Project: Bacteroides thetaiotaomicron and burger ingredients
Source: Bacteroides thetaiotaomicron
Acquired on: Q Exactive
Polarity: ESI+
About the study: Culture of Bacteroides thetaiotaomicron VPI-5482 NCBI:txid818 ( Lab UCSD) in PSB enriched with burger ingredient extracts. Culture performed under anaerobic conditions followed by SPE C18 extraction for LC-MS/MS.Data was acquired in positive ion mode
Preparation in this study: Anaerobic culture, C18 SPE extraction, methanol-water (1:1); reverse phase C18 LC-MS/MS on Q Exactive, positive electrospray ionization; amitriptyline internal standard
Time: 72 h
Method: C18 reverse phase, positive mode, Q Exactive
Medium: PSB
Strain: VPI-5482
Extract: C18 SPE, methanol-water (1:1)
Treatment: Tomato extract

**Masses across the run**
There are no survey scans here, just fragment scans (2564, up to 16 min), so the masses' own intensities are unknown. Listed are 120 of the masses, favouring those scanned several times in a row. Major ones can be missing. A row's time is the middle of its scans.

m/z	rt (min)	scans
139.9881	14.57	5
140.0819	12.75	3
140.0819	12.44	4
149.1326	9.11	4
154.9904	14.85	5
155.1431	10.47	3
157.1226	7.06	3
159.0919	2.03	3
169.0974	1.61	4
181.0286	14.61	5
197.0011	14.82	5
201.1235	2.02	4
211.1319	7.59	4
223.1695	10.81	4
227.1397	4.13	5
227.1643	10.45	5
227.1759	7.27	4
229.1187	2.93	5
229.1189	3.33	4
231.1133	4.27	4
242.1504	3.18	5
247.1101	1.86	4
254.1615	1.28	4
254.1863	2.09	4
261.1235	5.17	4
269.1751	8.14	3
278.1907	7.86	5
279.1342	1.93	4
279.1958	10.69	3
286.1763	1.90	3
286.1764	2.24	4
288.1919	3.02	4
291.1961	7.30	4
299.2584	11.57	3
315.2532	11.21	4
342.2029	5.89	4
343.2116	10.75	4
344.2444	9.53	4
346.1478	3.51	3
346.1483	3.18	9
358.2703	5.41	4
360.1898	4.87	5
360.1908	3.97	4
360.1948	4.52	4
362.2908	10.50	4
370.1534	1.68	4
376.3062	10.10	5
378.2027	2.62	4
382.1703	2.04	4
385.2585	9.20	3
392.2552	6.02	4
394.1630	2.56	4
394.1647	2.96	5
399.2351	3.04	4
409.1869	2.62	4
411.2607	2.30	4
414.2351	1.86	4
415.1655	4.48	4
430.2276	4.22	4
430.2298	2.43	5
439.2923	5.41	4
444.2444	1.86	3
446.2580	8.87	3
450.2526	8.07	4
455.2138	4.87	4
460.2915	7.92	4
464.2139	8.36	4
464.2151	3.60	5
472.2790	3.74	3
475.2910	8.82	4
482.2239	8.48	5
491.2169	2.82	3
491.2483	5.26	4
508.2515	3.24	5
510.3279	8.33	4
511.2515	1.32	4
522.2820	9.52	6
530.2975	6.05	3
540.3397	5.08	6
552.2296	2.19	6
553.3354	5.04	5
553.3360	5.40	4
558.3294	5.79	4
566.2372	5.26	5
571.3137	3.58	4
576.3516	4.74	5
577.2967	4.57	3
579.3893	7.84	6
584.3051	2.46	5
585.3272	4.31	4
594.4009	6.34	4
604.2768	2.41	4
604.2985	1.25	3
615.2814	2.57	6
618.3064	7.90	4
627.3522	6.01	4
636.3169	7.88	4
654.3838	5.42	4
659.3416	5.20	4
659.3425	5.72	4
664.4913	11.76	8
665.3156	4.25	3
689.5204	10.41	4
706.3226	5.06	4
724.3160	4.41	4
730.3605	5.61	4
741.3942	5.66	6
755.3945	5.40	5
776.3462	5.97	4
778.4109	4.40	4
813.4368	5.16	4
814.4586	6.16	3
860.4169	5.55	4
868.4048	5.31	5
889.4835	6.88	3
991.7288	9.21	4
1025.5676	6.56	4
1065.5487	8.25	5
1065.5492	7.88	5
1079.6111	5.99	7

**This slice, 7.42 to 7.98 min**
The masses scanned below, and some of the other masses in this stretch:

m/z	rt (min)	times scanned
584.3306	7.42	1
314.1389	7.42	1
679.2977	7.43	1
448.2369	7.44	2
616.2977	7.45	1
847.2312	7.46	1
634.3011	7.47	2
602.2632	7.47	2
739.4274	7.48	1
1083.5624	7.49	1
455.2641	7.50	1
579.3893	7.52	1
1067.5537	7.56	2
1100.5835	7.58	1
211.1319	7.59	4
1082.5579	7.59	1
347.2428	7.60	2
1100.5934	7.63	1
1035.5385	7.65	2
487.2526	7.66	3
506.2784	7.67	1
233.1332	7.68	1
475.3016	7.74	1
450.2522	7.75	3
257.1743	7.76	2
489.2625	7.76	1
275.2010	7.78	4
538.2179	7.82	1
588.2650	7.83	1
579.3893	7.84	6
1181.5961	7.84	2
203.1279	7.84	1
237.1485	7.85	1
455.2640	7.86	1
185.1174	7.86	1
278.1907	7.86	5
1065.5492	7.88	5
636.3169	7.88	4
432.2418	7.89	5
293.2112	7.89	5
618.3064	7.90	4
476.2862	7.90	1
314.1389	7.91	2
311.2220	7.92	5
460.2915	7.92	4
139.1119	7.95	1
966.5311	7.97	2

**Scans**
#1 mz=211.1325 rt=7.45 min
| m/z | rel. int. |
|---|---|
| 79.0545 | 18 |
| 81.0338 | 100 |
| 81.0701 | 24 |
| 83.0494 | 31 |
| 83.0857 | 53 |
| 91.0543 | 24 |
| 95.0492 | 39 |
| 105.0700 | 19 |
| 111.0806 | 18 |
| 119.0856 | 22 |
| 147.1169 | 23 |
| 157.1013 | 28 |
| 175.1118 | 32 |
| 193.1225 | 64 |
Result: The ion is best explained as C12H19O3+.
Peak assignments:
  79.0545: C6H7+
  81.0338: C5H5O+
  81.0701: C6H9+
  83.0494: C5H7O+
  83.0857: C6H11+
  91.0543: C7H7+
  95.0492: C6H7O+
  105.0700: C8H9+
  111.0806: C7H11O+
  119.0856: C9H11+ (loss of C3H8O3)
  147.1169: C11H15+ (loss of CH2O2 + H2O)
  157.1013: C12H13+ (loss of 3 H2O)
  175.1118: C12H15O+ (loss of 2 H2O)
  193.1225: C12H17O2+ (loss of H2O)

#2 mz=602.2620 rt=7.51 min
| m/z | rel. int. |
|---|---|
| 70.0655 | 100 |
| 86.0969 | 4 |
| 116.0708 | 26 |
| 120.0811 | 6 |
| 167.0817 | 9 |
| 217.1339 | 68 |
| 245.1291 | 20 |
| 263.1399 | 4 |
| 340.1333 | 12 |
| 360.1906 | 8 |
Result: Likely formula C29H39N5O7S ([M+H]+, ion C29H40N5O7S+). Likely class: Polypeptides.
Peak assignments:
  70.0655: C4H8N+
  116.0708: C5H10NO2+
  120.0811: C8H10N+
  167.0817: C8H11N2O2+
  217.1339: C13H17N2O+
  245.1291: C14H17N2O2+
  263.1399: C14H19N2O3+
  340.1333: C15H22N3O4S+
Possible structures for C29H39N5O7S [M+H]+ (probability):
  CSCCC(NC(=O)C1CCC(=O)N1)C(=O)N1CCCC1C(=O)NC(Cc1ccccc1)C(=O)N1CCCC1C(=O)O (in silico): 0.21
  something else: 0.79

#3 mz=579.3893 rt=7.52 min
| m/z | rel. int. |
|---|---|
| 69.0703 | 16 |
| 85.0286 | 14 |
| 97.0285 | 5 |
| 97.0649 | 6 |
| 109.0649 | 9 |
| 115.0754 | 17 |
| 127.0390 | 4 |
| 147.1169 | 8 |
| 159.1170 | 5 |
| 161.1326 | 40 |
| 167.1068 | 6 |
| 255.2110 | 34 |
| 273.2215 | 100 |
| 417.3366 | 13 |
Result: [M+H]+ of C33H54O8. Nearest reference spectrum Timosaponin a1, C12(C)CCC(OC3OC(CO)C(O)C(O)C3O)CC1CCC1C2CCC2(C)C1CC1OC3(CCC(C)CO3)C(C)C12; the fit is partial, so an isomer is as likely. (Lipids and lipid-like molecules / Steroids and steroid derivatives).
Peak assignments:
  69.0703: C5H9+
  85.0286: C4H5O2+
  97.0285: C5H5O2+
  115.0754: C6H11O2+
  127.0390: C6H7O3+
  147.1169: C11H15+
  159.1170: C12H15+
  161.1326: C12H17+
  255.2110: C19H27+
  273.2215: C19H29O+

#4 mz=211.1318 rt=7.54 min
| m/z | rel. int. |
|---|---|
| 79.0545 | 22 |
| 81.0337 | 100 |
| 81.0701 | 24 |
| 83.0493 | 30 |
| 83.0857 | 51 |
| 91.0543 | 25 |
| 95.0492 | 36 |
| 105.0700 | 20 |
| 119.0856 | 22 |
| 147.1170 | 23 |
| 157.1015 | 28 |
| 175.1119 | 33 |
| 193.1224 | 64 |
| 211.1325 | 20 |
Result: The ion is C12H19O3+.
Peak assignments:
  79.0545: C6H7+
  81.0337: C5H5O+
  81.0701: C6H9+
  83.0493: C5H7O+
  83.0857: C6H11+
  91.0543: C7H7+
  95.0492: C6H7O+
  105.0700: C8H9+
  119.0856: C9H11+ (loss of C3H8O3)
  147.1170: C11H15+ (loss of CH2O2 + H2O)
  157.1015: C12H13+ (loss of 3 H2O)
  175.1119: C12H15O+ (loss of 2 H2O)
  193.1224: C12H17O2+ (loss of H2O)
  211.1325: C12H19O3+ (precursor)
Possible structures for C12H18O3 [M+H]+ (probability):
  2-furan-octanoic acid, O=C(O)CCCCCCCc1ccco1: 0.29
  something else: 0.71

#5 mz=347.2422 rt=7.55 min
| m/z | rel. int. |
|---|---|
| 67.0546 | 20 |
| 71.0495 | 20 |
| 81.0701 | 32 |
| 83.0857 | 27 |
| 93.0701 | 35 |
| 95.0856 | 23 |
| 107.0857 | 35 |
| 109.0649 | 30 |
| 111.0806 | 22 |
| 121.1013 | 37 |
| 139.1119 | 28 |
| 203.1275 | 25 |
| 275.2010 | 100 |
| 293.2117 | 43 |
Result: Tentatively the lipid FA 18:1;O4 (C18H34O6, [M+H]+).
Peak assignments:
  67.0546: C5H7+
  71.0495: C4H7O+
  81.0701: C6H9+
  83.0857: C6H11+
  93.0701: C7H9+
  95.0856: C7H11+
  107.0857: C8H11+
  109.0649: C7H9O+
  111.0806: C7H11O+
  121.1013: C9H13+
  139.1119: C9H15O+
  203.1275: C10H19O4+
  275.2010: C18H27O2+
  293.2117: C18H29O3+ (loss of 3 H2O)

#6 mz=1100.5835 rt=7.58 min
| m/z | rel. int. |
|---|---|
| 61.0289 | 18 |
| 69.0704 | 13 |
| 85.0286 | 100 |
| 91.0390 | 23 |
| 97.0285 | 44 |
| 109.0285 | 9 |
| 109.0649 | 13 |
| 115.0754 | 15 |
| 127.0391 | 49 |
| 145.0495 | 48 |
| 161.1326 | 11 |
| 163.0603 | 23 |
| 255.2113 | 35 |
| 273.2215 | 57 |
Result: Likely formula C51H86O24 ([M+NH4]+, ion C51H90NO24+). Likely class: Steroids and steroid derivatives.
Peak assignments:
  61.0289: C2H5O2+
  69.0704: C5H9+
  85.0286: C4H5O2+
  91.0390: C3H7O3+
  97.0285: C5H5O2+
  109.0285: C6H5O2+
  109.0649: C7H9O+
  115.0754: C6H11O2+
  127.0391: C6H7O3+
  145.0495: C6H9O4+
  161.1326: C12H17+
  163.0603: C6H11O5+
  255.2113: C19H27+
  273.2215: C19H29O+
Possible structures for C51H86O24 [M+NH4]+ (probability):
  CC(CCC1(O)OC2CC3C4CCC5CC(OC6OC(CO)C(OC7OC(CO)C(O)C(O)C7O)C(O)C6OC6OC(CO)C(O)C(O)C6O)CCC5(C)C4CCC3(C)C2C1C)COC1OC(CO)C(O)C(O)C1O: 0.11
  CC(CCC1(O)OC2CC3C4CCC5CC(OC6OC(CO)C(O)C(O)C6OC6OC(CO)C(OC7OC(CO)C(O)C(O)C7O)C(O)C6O)CCC5(C)C4CCC3(C)C2C1C)COC1OC(CO)C(O)C(O)C1O: 0.08
  Tomatoside A, CC(CCC1(O)OC2CC3C4CCC5CC(OC6OC(CO)C(OC7OC(CO)C(O)C(O)C7OC7OC(CO)C(O)C(O)C7O)C(O)C6O)CCC5(C)C4CCC3(C)C2C1C)COC1OC(CO)C(O)C(O)C1O: 0.05
  CC(CCC1(O)OC2CC3C4CCC5CC(OC6OC(CO)C(OC7OC(CO)C(O)C(O)C7O)C(OC7OC(CO)C(O)C(O)C7O)C6O)CCC5(C)C4CCC3(C)C2C1C)COC1OC(CO)C(O)C(O)C1O: 0.04
  CC(CCC1(O)OC2CC3C4CCC5CC(OC6OC(CO)C(OC7OC(CO)C(OC8OC(CO)C(O)C(O)C8O)C(O)C7O)C(O)C6O)CCC5(C)C4CCC3(C)C2C1C)COC1OC(CO)C(O)C(O)C1O: 0.04
  something else: 0.68

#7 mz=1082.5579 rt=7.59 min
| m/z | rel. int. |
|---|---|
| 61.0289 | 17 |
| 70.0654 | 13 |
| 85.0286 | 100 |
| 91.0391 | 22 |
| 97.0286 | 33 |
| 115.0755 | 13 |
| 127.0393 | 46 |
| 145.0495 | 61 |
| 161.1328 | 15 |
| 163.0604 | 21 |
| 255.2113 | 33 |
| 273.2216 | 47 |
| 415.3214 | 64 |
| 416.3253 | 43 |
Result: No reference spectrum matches. No confident formula. Fragments with one fitting formula: 163.0604 C6H11O5+, 161.1328 C12H17+, 127.0393 C6H7O3+, 115.0755 C6H11O2+, 97.0286 C5H5O2+, 91.0391 C3H7O3+, 85.0286 C4H5O2+, 70.0654 C4H8N+, 61.0289 C2H5O2+. Possible markers: 163.0604 (hexose oxonium).

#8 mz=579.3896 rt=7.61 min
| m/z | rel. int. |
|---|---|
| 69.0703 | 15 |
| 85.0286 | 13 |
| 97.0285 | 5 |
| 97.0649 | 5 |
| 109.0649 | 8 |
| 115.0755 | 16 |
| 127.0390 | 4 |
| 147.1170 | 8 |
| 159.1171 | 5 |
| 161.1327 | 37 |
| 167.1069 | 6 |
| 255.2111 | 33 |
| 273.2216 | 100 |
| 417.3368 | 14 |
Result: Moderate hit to Timosaponin a1, CC1CCC2(OC1)OC1CC3C4CCC5CC(OC6OC(CO)C(O)C(O)C6O)CCC5(C)C4CCC3(C)C1C2C; C33H54O8 as [M+H]+. The formula is firmer than the structure. Belongs to Steroids and steroid derivatives.
Peak assignments:
  69.0703: C5H9+
  85.0286: C4H5O2+
  97.0285: C5H5O2+
  115.0755: C6H11O2+
  127.0390: C6H7O3+
  147.1170: C11H15+
  159.1171: C12H15+
  161.1327: C12H17+
  255.2111: C19H27+
  273.2216: C19H29O+

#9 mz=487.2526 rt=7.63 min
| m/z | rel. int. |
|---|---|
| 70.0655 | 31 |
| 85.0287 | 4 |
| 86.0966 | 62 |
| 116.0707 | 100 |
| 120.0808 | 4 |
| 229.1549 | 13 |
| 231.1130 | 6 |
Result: Tentative composition C25H35N4O6+.
Peak assignments:
  70.0655: C4H8N+
  86.0966: C5H12N+
  116.0707: C5H10NO2+
  120.0808: C8H10N+
  229.1549: C11H21N2O3+
  231.1130: C13H15N2O2+
Possible structures for C25H34N4O6 [M+H]+ (probability):
  CC(C)CC(NC(=O)C(Cc1ccccc1)NC(=O)C1CCC(=O)N1)C(=O)N1CCCC1C(=O)O (in silico): 0.14
  something else: 0.86

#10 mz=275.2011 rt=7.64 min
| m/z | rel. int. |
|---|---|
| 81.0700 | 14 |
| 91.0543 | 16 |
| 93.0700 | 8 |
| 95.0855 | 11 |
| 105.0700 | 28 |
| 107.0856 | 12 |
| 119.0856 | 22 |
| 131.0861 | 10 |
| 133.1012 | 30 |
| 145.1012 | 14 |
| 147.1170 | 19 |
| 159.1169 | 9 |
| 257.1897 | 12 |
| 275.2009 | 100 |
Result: The ion is C18H27O2+. Likely class: Fatty Acyls.
Peak assignments:
  81.0700: C6H9+
  91.0543: C7H7+
  93.0700: C7H9+
  95.0855: C7H11+
  105.0700: C8H9+
  107.0856: C8H11+
  119.0856: C9H11+
  131.0861: C10H11+
  133.1012: C10H13+
  145.1012: C11H13+
  147.1170: C11H15+
  159.1169: C12H15+
  257.1897: C18H25O+ (loss of H2O)
  275.2009: C18H27O2+ (precursor)

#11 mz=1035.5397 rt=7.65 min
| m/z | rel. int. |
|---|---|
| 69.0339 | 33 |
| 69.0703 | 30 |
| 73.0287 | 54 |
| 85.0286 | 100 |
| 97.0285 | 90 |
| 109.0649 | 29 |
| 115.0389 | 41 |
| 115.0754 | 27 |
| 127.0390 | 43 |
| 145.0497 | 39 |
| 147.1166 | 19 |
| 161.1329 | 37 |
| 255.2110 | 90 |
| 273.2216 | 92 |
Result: Tentatively Degalactotigonin, CC1CCC2(OC1)OC1CC3C4CCC5CC(OC6OC(CO)C(OC7OC(CO)C(O)C(OC8OCC(O)C(O)C8O)C7OC7OC(CO)C(O)C(O)C7O)C(O)C6O)CCC5(C)C4CCC3(C)C1C2C or a related isomer (C50H82O22, [M+H]+). Likely class: Steroids and steroid derivatives.
Peak assignments:
  69.0339: C4H5O+
  69.0703: C5H9+
  73.0287: C3H5O2+
  85.0286: C4H5O2+
  97.0285: C5H5O2+
  109.0649: C7H9O+
  115.0389: C5H7O3+
  115.0754: C6H11O2+
  127.0390: C6H7O3+
  145.0497: C6H9O4+
  147.1166: C11H15+
  161.1329: C12H17+
  255.2110: C19H27+
  273.2216: C19H29O+

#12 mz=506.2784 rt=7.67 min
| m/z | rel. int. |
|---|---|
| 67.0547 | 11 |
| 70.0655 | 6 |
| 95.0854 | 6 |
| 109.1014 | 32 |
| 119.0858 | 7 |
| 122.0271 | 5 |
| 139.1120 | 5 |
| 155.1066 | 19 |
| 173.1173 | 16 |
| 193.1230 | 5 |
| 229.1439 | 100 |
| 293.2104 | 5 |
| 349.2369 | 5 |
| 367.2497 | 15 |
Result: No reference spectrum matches. Formula candidates: C24H44NO8S+, score 0.72. If C24H44NO8S+: peaks explained: 367.2497 C21H35O5+, 349.2369 C21H33O4+, 293.2104 C18H29O3+, 229.1439 C12H21O4+, 193.1230 C12H17O2+, 173.1173 C9H17O3+, 155.1066 C9H15O2+, 139.1120 C9H15O+, 119.0858 C9H11+, 109.1014 C8H13+, 95.0854 C7H11+, 67.0547 C5H7+.

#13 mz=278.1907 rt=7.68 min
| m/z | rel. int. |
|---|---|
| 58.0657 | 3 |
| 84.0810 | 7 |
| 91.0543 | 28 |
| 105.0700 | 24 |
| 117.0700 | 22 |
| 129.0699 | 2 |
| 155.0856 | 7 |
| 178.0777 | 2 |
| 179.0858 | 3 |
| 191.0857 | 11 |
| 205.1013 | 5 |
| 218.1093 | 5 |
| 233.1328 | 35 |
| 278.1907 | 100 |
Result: Level 2: Amitriptyline | C20H23N | [M+H]+ | CN(C)CCC=C1c2ccccc2CCc2ccccc21. (Dibenzocycloheptenes).
Peak assignments:
  58.0657: C3H8N+ dimethyliminium
  84.0810: C5H10N+
  91.0543: C7H7+ benzyl/tropylium
  105.0700: C8H9+
  117.0700: C9H9+
  129.0699: C10H9+
  155.0856: C12H11+
  179.0858: C14H11+ (loss of C6H13N)
  191.0857: C15H11+ (loss of C5H13N)
  205.1013: C16H13+ (piece *C=C1c2ccccc2CCc2ccccc21)
  218.1093: C17H14+•
  233.1328: C18H17+ (loss of C2H7N)
  278.1907: C20H24N+ (precursor)

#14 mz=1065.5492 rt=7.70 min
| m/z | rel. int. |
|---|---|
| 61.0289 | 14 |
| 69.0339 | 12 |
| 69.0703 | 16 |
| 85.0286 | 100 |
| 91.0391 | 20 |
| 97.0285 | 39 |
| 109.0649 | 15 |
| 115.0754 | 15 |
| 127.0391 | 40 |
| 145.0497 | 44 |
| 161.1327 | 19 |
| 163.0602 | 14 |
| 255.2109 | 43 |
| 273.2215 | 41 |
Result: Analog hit: Shatavarin I | CC(CCC1(O)OC2CC3C4CCC5CC(OC6OC(CO)C(OC7OC(C)C(O)C(O)C7O)C(O)C6OC6OC(CO)C(O)C(O)C6O)CCC5(C)C4CCC3(C)C2C1C)COC1OC(CO)C(O)C(O)C1O | [M+H]+ | delta -2.0157 | -H2. Formula C51H84O23, [M+H]+. The formula is firmer than the structure.
Peak assignments:
  85.0286: C4H5O2+
  91.0391: C3H7O3+
  97.0285: C5H5O2+
  109.0649: C7H9O+
  115.0754: C6H11O2+
  127.0391: C6H7O3+
  145.0497: C6H9O4+
  161.1327: C12H17+
  163.0602: C6H11O5+
  255.2109: C19H27+
  273.2215: C19H29O+

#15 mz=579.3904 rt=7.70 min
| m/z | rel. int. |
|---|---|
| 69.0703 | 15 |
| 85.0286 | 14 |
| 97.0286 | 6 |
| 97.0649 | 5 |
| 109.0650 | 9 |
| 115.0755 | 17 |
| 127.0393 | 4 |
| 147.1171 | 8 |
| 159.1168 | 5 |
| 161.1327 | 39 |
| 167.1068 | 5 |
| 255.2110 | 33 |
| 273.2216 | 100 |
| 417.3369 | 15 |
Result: [M+H]+ of C33H54O8. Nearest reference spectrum Timosaponin a1, OCC1OC(OC2CCC3(C)C(CCC4C3CCC3(C)C4CC4OC5(CCC(C)CO5)C(C)C43)C2)C(O)C(O)C1O; the fit is partial, so an isomer is as likely. Class: Lipids and lipid-like molecules > Steroids and steroid derivatives.
Peak assignments:
  69.0703: C5H9+
  85.0286: C4H5O2+
  97.0286: C5H5O2+
  115.0755: C6H11O2+
  127.0393: C6H7O3+
  147.1171: C11H15+
  159.1168: C12H15+
  161.1327: C12H17+
  255.2110: C19H27+
  273.2216: C19H29O+

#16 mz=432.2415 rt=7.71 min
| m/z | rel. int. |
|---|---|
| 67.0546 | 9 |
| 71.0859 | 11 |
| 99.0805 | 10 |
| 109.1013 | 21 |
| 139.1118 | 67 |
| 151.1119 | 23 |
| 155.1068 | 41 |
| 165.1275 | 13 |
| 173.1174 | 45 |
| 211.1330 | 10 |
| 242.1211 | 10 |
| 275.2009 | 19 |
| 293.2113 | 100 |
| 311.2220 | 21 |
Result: Tentative composition C21H38NO6S+. A better scan would help confirm this.
Peak assignments:
  67.0546: C5H7+
  71.0859: C5H11+
  99.0805: C6H11O+
  109.1013: C8H13+
  139.1118: C9H15O+
  151.1119: C10H15O+
  155.1068: C9H15O2+
  165.1275: C11H17O+
  173.1174: C9H17O3+
  211.1330: C12H19O3+
  242.1211: C12H20NO2S+
  275.2009: C18H27O2+
  293.2113: C18H29O3+
  311.2220: C18H31O4+

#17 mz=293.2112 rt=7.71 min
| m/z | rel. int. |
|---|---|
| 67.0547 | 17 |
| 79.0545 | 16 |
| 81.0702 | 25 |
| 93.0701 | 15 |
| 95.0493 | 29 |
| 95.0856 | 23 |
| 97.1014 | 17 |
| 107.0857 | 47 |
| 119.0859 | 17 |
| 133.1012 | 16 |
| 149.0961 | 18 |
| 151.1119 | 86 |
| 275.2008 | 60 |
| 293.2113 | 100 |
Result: The ion is C18H29O3+. Likely class: Fatty Acyls.
Peak assignments:
  67.0547: C5H7+
  79.0545: C6H7+
  81.0702: C6H9+
  93.0701: C7H9+
  95.0493: C6H7O+
  95.0856: C7H11+
  97.1014: C7H13+
  107.0857: C8H11+
  119.0859: C9H11+
  133.1012: C10H13+
  149.0961: C10H13O+
  151.1119: C10H15O+
  275.2008: C18H27O2+ (loss of H2O)
  293.2113: C18H29O3+ (precursor)

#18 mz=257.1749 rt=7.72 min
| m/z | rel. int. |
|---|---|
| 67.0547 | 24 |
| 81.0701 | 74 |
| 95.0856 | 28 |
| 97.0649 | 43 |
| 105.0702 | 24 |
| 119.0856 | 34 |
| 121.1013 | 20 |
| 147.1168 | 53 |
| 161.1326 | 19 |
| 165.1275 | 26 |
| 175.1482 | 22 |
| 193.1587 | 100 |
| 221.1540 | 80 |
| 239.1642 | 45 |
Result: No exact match. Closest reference: a known compound, CCC(O)C(C)C1CCC(C(C)C(=O)O)O1 ([M+H]+ 231.1591), shifted by +26.0157 (+C2H2). Ion C14H25O4+, neutral C14H24O4. The formula is firmer than the structure.
Peak assignments:
  67.0547: C5H7+
  81.0701: C6H9+
  95.0856: C7H11+
  97.0649: C6H9O+
  105.0702: C8H9+
  119.0856: C9H11+
  121.1013: C9H13+
  147.1168: C11H15+
  161.1326: C12H17+
  165.1275: C11H17O+ (loss of C3H8O3)
  175.1482: C13H19+
  193.1587: C13H21O+ (loss of CH2O2 + H2O)
  221.1540: C14H21O2+ (loss of 2 H2O)
  239.1642: C14H23O3+ (loss of H2O)

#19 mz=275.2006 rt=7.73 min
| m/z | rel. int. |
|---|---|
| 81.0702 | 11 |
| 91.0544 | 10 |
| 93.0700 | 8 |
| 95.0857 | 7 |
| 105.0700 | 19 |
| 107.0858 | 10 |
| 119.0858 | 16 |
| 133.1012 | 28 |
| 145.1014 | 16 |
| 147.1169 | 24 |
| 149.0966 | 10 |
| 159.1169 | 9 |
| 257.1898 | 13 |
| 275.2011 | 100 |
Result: The ion is C18H27O2+. Likely class: Fatty Acyls.
Peak assignments:
  81.0702: C6H9+
  91.0544: C7H7+
  93.0700: C7H9+
  95.0857: C7H11+
  105.0700: C8H9+
  107.0858: C8H11+
  119.0858: C9H11+
  133.1012: C10H13+
  145.1014: C11H13+
  147.1169: C11H15+
  149.0966: C10H13O+
  159.1169: C12H15+
  257.1898: C18H25O+ (loss of H2O)
  275.2011: C18H27O2+ (precursor)

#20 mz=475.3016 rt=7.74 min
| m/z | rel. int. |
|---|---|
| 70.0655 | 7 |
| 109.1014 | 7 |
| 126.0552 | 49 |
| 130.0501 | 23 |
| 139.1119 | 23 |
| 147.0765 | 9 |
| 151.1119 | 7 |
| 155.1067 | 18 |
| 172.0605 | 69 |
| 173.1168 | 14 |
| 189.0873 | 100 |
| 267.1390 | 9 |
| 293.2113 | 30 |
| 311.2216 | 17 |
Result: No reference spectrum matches. No confident formula. Fragments with one fitting formula: 155.1067 C9H15O2+, 151.1119 C10H15O+, 147.0765 C5H11N2O3+, 139.1119 C9H15O+, 130.0501 C5H8NO3+, 126.0552 C6H8NO2+, 109.1014 C8H13+, 70.0655 C4H8N+.

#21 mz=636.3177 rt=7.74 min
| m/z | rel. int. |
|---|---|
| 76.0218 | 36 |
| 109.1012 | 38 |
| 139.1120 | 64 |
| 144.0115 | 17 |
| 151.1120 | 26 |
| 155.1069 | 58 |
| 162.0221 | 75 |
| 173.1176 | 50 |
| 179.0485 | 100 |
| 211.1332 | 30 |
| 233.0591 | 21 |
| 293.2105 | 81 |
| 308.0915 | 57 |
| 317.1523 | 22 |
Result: Likely formula C28H49N3O11S ([M+H]+, ion C28H50N3O11S+). Likely class: Carboxylic acids and derivatives.
Peak assignments:
  76.0218: C2H6NS+
  109.1012: C8H13+
  139.1120: C9H15O+
  144.0115: C5H6NO2S+
  151.1120: C10H15O+
  155.1069: C9H15O2+
  162.0221: C5H8NO3S+
  173.1176: C9H17O3+
  211.1332: C12H19O3+
  293.2105: C18H29O3+
  317.1523: C14H25N2O4S+
Possible structures for C28H49N3O11S [M+H]+ (probability):
  CCCCCC(O)C(CC(=O)C(O)CCCCCCCC(=O)O)SCC(NC(=O)CCC(N)C(=O)O)C(=O)NCC(=O)O (in silico): 0.11
  CCCCCC(O)C(O)C(CC(=O)CCCCCCCC(=O)O)SCC(NC(=O)CCC(N)C(=O)O)C(=O)NCC(=O)O (in silico): 0.03
  something else: 0.86

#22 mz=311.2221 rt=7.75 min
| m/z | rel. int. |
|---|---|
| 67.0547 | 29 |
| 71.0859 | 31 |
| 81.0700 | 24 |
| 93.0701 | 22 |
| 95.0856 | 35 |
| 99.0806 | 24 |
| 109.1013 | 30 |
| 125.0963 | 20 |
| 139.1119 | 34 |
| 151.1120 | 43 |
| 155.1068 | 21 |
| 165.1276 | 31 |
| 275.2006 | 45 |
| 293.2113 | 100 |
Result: The ion is C18H31O4+.
Peak assignments:
  67.0547: C5H7+
  71.0859: C5H11+
  81.0700: C6H9+
  93.0701: C7H9+
  95.0856: C7H11+
  99.0806: C6H11O+
  109.1013: C8H13+
  125.0963: C8H13O+
  139.1119: C9H15O+
  151.1120: C10H15O+
  155.1068: C9H15O2+
  165.1276: C11H17O+
  275.2006: C18H27O2+ (loss of 2 H2O)
  293.2113: C18H29O3+ (loss of H2O)

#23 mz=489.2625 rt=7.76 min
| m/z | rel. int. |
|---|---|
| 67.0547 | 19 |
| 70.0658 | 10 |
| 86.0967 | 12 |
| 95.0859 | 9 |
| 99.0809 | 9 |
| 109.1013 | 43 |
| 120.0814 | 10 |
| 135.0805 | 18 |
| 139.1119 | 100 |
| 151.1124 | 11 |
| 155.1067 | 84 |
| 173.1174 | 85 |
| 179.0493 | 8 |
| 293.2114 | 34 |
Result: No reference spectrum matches. No confident formula. Fragments with one fitting formula: 173.1174 C9H17O3+, 155.1067 C9H15O2+, 151.1124 C10H15O+, 139.1119 C9H15O+, 135.0805 C9H11O+, 120.0814 C8H10N+, 109.1013 C8H13+, 99.0809 C6H11O+, 95.0859 C7H11+, 86.0967 C5H12N+, 70.0658 C4H8N+, 67.0547 C5H7+.

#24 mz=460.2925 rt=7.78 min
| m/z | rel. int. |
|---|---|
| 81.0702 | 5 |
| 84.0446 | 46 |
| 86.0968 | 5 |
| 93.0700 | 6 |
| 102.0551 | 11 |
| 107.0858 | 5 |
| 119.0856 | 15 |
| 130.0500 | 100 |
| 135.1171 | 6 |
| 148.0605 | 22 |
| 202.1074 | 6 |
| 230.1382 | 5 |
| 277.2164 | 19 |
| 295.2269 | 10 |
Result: Likely formula C23H41NO8 ([M+H]+, ion C23H42NO8+). Likely class: Carboxylic acids and derivatives.
Peak assignments:
  81.0702: C6H9+
  84.0446: C4H6NO+
  86.0968: C5H12N+
  93.0700: C7H9+
  102.0551: C4H8NO2+
  107.0858: C8H11+
  119.0856: C9H11+
  130.0500: C5H8NO3+
  135.1171: C10H15+
  148.0605: C5H10NO4+
  202.1074: C9H16NO4+
  230.1382: C11H20NO4+
  277.2164: C18H29O2+
  295.2269: C18H31O3+

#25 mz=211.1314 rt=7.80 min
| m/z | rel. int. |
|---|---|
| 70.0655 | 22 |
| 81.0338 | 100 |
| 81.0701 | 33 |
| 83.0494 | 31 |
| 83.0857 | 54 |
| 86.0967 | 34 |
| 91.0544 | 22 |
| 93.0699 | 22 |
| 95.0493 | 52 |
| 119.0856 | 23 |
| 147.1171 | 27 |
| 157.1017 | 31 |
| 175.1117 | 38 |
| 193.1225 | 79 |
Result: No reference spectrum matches. No confident formula. Fragments with one fitting formula: 147.1171 C11H15+, 119.0856 C9H11+, 95.0493 C6H7O+, 93.0699 C7H9+, 91.0544 C7H7+, 86.0967 C5H12N+, 83.0857 C6H11+, 83.0494 C5H7O+, 81.0701 C6H9+, 81.0338 C5H5O+. Possible markers: 91.0544 (benzyl or tropylium), 86.0967 (leucine or isoleucine immonium).

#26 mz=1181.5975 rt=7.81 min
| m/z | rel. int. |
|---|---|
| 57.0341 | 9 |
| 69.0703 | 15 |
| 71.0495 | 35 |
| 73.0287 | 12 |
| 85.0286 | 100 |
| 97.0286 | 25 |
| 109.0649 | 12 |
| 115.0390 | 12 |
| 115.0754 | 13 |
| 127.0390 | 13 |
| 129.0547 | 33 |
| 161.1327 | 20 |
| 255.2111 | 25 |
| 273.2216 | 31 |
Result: Tentatively CC1CCC2(OC1)OC1CC3C4CCC5CC(OC6OC(CO)C(OC7OC(CO)C(O)C(OC8OCC(O)C(O)C8O)C7OC7OC(CO)C(O)C(O)C7O)C(O)C6OC6OC(C)C(O)C(O)C6O)CCC5(C)C4CCC3(C)C1C2C or a related isomer (C56H92O26, [M+H]+). Likely class: Steroids and steroid derivatives.
Peak assignments:
  57.0341: C3H5O+
  69.0703: C5H9+
  71.0495: C4H7O+
  73.0287: C3H5O2+
  85.0286: C4H5O2+
  97.0286: C5H5O2+
  109.0649: C7H9O+
  115.0390: C5H7O3+
  115.0754: C6H11O2+
  127.0390: C6H7O3+
  129.0547: C6H9O3+
  161.1327: C12H17+
  255.2111: C19H27+
  273.2216: C19H29O+

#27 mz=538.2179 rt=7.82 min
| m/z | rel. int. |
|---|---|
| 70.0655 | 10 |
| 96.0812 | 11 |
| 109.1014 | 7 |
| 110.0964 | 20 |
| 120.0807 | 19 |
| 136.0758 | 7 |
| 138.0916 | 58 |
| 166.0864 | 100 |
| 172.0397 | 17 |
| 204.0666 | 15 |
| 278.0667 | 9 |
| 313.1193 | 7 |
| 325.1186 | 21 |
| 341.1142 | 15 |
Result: Likely formula C28H31N3O8 ([M+H]+, ion C28H32N3O8+). A better scan would help confirm this.
Peak assignments:
  70.0655: C4H8N+
  96.0812: C6H10N+
  109.1014: C8H13+
  110.0964: C7H12N+
  120.0807: C8H10N+
  136.0758: C8H10NO+
  138.0916: C8H12NO+
  166.0864: C9H12NO2+
  172.0397: C10H6NO2+
  204.0666: C11H10NO3+
  278.0667: C13H12NO6+
  313.1193: C17H17N2O4+
  325.1186: C18H17N2O4+
  341.1142: C18H17N2O5+

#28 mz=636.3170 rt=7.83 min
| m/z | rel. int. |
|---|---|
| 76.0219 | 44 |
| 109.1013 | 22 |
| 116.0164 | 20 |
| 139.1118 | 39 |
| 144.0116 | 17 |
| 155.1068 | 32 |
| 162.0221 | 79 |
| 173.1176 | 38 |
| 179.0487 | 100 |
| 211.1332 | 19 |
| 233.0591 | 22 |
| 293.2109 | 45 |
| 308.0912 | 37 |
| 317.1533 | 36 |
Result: Likely formula C28H49N3O11S ([M+H]+, ion C28H50N3O11S+). Likely class: Carboxylic acids and derivatives.
Peak assignments:
  76.0219: C2H6NS+
  109.1013: C8H13+
  116.0164: C4H6NOS+
  139.1118: C9H15O+
  144.0116: C5H6NO2S+
  155.1068: C9H15O2+
  162.0221: C5H8NO3S+
  173.1176: C9H17O3+
  211.1332: C12H19O3+
  293.2109: C18H29O3+

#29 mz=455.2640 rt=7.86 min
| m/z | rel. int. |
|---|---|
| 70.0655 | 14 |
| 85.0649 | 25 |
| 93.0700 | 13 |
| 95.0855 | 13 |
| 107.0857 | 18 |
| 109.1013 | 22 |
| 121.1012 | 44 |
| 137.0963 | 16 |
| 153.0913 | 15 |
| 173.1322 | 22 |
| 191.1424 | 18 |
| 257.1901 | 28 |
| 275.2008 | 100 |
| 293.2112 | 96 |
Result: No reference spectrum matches. No confident formula. Precursor loses C6H10O5 to 293.2112, C6H12O6 to 275.2008. Fragments with one fitting formula: 173.1322 C13H17+, 137.0963 C9H13O+, 121.1012 C9H13+, 109.1013 C8H13+, 107.0857 C8H11+, 95.0855 C7H11+, 93.0700 C7H9+, 85.0649 C5H9O+, 70.0655 C4H8N+.

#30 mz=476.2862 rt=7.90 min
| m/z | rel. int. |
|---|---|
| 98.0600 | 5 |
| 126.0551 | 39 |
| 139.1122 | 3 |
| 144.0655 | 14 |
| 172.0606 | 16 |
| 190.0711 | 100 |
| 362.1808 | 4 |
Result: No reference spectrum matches. No confident formula. Fragments with one fitting formula: 144.0655 C6H10NO3+, 126.0551 C6H8NO2+, 98.0600 C5H8NO+.

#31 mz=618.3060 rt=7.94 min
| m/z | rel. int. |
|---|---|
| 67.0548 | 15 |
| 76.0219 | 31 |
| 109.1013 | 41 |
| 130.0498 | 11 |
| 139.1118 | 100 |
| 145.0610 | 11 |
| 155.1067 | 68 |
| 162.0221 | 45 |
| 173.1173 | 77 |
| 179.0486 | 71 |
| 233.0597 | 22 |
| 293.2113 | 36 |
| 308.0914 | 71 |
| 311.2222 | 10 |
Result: Appears at about the same time as scan 21, and the two masses fit one molecule, C28H49N3O11S, as [M+H]+ there and [M+H-H2O]+ here. So this ion is probably C28H48N3O10S+.
Peak assignments:
  67.0548: C5H7+
  76.0219: C2H6NS+
  109.1013: C8H13+
  130.0498: C5H8NO3+
  139.1118: C9H15O+
  145.0610: C5H9N2O3+
  155.1067: C9H15O2+
  162.0221: C5H8NO3S+
  173.1173: C9H17O3+
  293.2113: C18H29O3+
  311.2222: C18H31O4+

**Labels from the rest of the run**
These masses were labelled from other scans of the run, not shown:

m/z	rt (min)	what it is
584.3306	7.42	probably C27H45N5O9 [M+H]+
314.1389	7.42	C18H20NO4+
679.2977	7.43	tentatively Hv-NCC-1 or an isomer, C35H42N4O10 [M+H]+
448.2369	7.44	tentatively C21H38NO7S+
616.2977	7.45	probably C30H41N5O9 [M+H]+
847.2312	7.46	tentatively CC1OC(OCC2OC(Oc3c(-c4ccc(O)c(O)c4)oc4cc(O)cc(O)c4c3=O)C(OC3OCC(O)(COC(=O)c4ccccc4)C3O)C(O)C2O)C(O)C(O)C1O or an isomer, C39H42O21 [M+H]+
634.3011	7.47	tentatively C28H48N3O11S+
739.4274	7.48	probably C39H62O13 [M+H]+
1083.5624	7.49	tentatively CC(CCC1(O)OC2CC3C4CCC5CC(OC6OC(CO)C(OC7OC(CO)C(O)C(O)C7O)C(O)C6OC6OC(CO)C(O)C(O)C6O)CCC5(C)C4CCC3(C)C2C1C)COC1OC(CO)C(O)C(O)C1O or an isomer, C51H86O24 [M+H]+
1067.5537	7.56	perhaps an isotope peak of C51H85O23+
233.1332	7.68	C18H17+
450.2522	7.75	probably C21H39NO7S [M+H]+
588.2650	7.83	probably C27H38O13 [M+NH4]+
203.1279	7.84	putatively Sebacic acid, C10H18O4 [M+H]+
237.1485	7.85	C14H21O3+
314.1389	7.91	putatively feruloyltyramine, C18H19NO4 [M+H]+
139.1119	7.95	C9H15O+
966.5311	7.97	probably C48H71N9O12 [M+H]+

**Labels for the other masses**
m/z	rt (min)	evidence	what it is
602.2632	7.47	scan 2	probably C29H39N5O7S [M+H]+
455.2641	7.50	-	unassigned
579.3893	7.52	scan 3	tentatively Timosaponin a1 or an isomer, C33H54O8 [M+H]+
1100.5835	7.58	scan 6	probably C51H86O24 [M+NH4]+
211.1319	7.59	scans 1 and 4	C12H19O3+
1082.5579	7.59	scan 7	unassigned
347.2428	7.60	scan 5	tentatively FA 18:1;O4, C18H34O6 [M+H]+
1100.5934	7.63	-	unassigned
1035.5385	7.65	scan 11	tentatively Degalactotigonin or an isomer, C50H82O22 [M+H]+
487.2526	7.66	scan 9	tentatively C25H35N4O6+
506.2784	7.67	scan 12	unassigned
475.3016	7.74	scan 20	unassigned
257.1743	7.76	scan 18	probably C14H24O4 [M+H]+
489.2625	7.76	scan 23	unassigned
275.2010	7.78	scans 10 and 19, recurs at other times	C18H27O2+ (perhaps background, or a peak's tail)
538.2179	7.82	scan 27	probably C28H31N3O8 [M+H]+
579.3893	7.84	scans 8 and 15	tentatively Timosaponin a1 or an isomer, C33H54O8 [M+H]+
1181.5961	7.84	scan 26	tentatively CC1CCC2(OC1)OC1CC3C4CCC5CC(OC6OC(CO)C(OC7OC(CO)C(O)C(OC8OCC(O)C(O)C8O)C7OC7OC(CO)C(O)C(O)C7O)C(O)C6OC6OC(C)C(O)C(O)C6O)CCC5(C)C4CCC3(C)C1C2C or an isomer, C56H92O26 [M+H]+
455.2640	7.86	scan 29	unassigned
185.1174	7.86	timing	probably [M+H-H2O]+ of the molecule that gives 203.1279 (putatively Sebacic acid)
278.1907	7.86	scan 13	putatively Amitriptyline, C20H23N [M+H]+
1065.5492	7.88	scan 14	probably C51H84O23 [M+H]+
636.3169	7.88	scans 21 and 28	probably C28H49N3O11S [M+H]+
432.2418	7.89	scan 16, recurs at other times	tentatively C21H38NO6S+ (perhaps background, or a peak's tail)
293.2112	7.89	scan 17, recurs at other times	C18H29O3+ (perhaps background, or a peak's tail)
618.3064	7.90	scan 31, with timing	probably [M+H-H2O]+ of the molecule that gives 636.3169 (C28H49N3O11S)
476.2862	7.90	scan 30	unassigned
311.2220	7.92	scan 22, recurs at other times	C18H31O4+ (perhaps background, or a peak's tail)
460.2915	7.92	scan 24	probably C23H41NO8 [M+H]+

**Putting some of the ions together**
- At 7.84 min, 2 masses probably come from one molecule, putatively Sebacic acid (C10H18O4): 203.1279 [M+H]+ and 185.1174 [M+H-H2O]+.
- At 7.88 min, 2 masses probably come from one molecule, C28H49N3O11S: 636.3169 [M+H]+ and 618.3064 [M+H-H2O]+.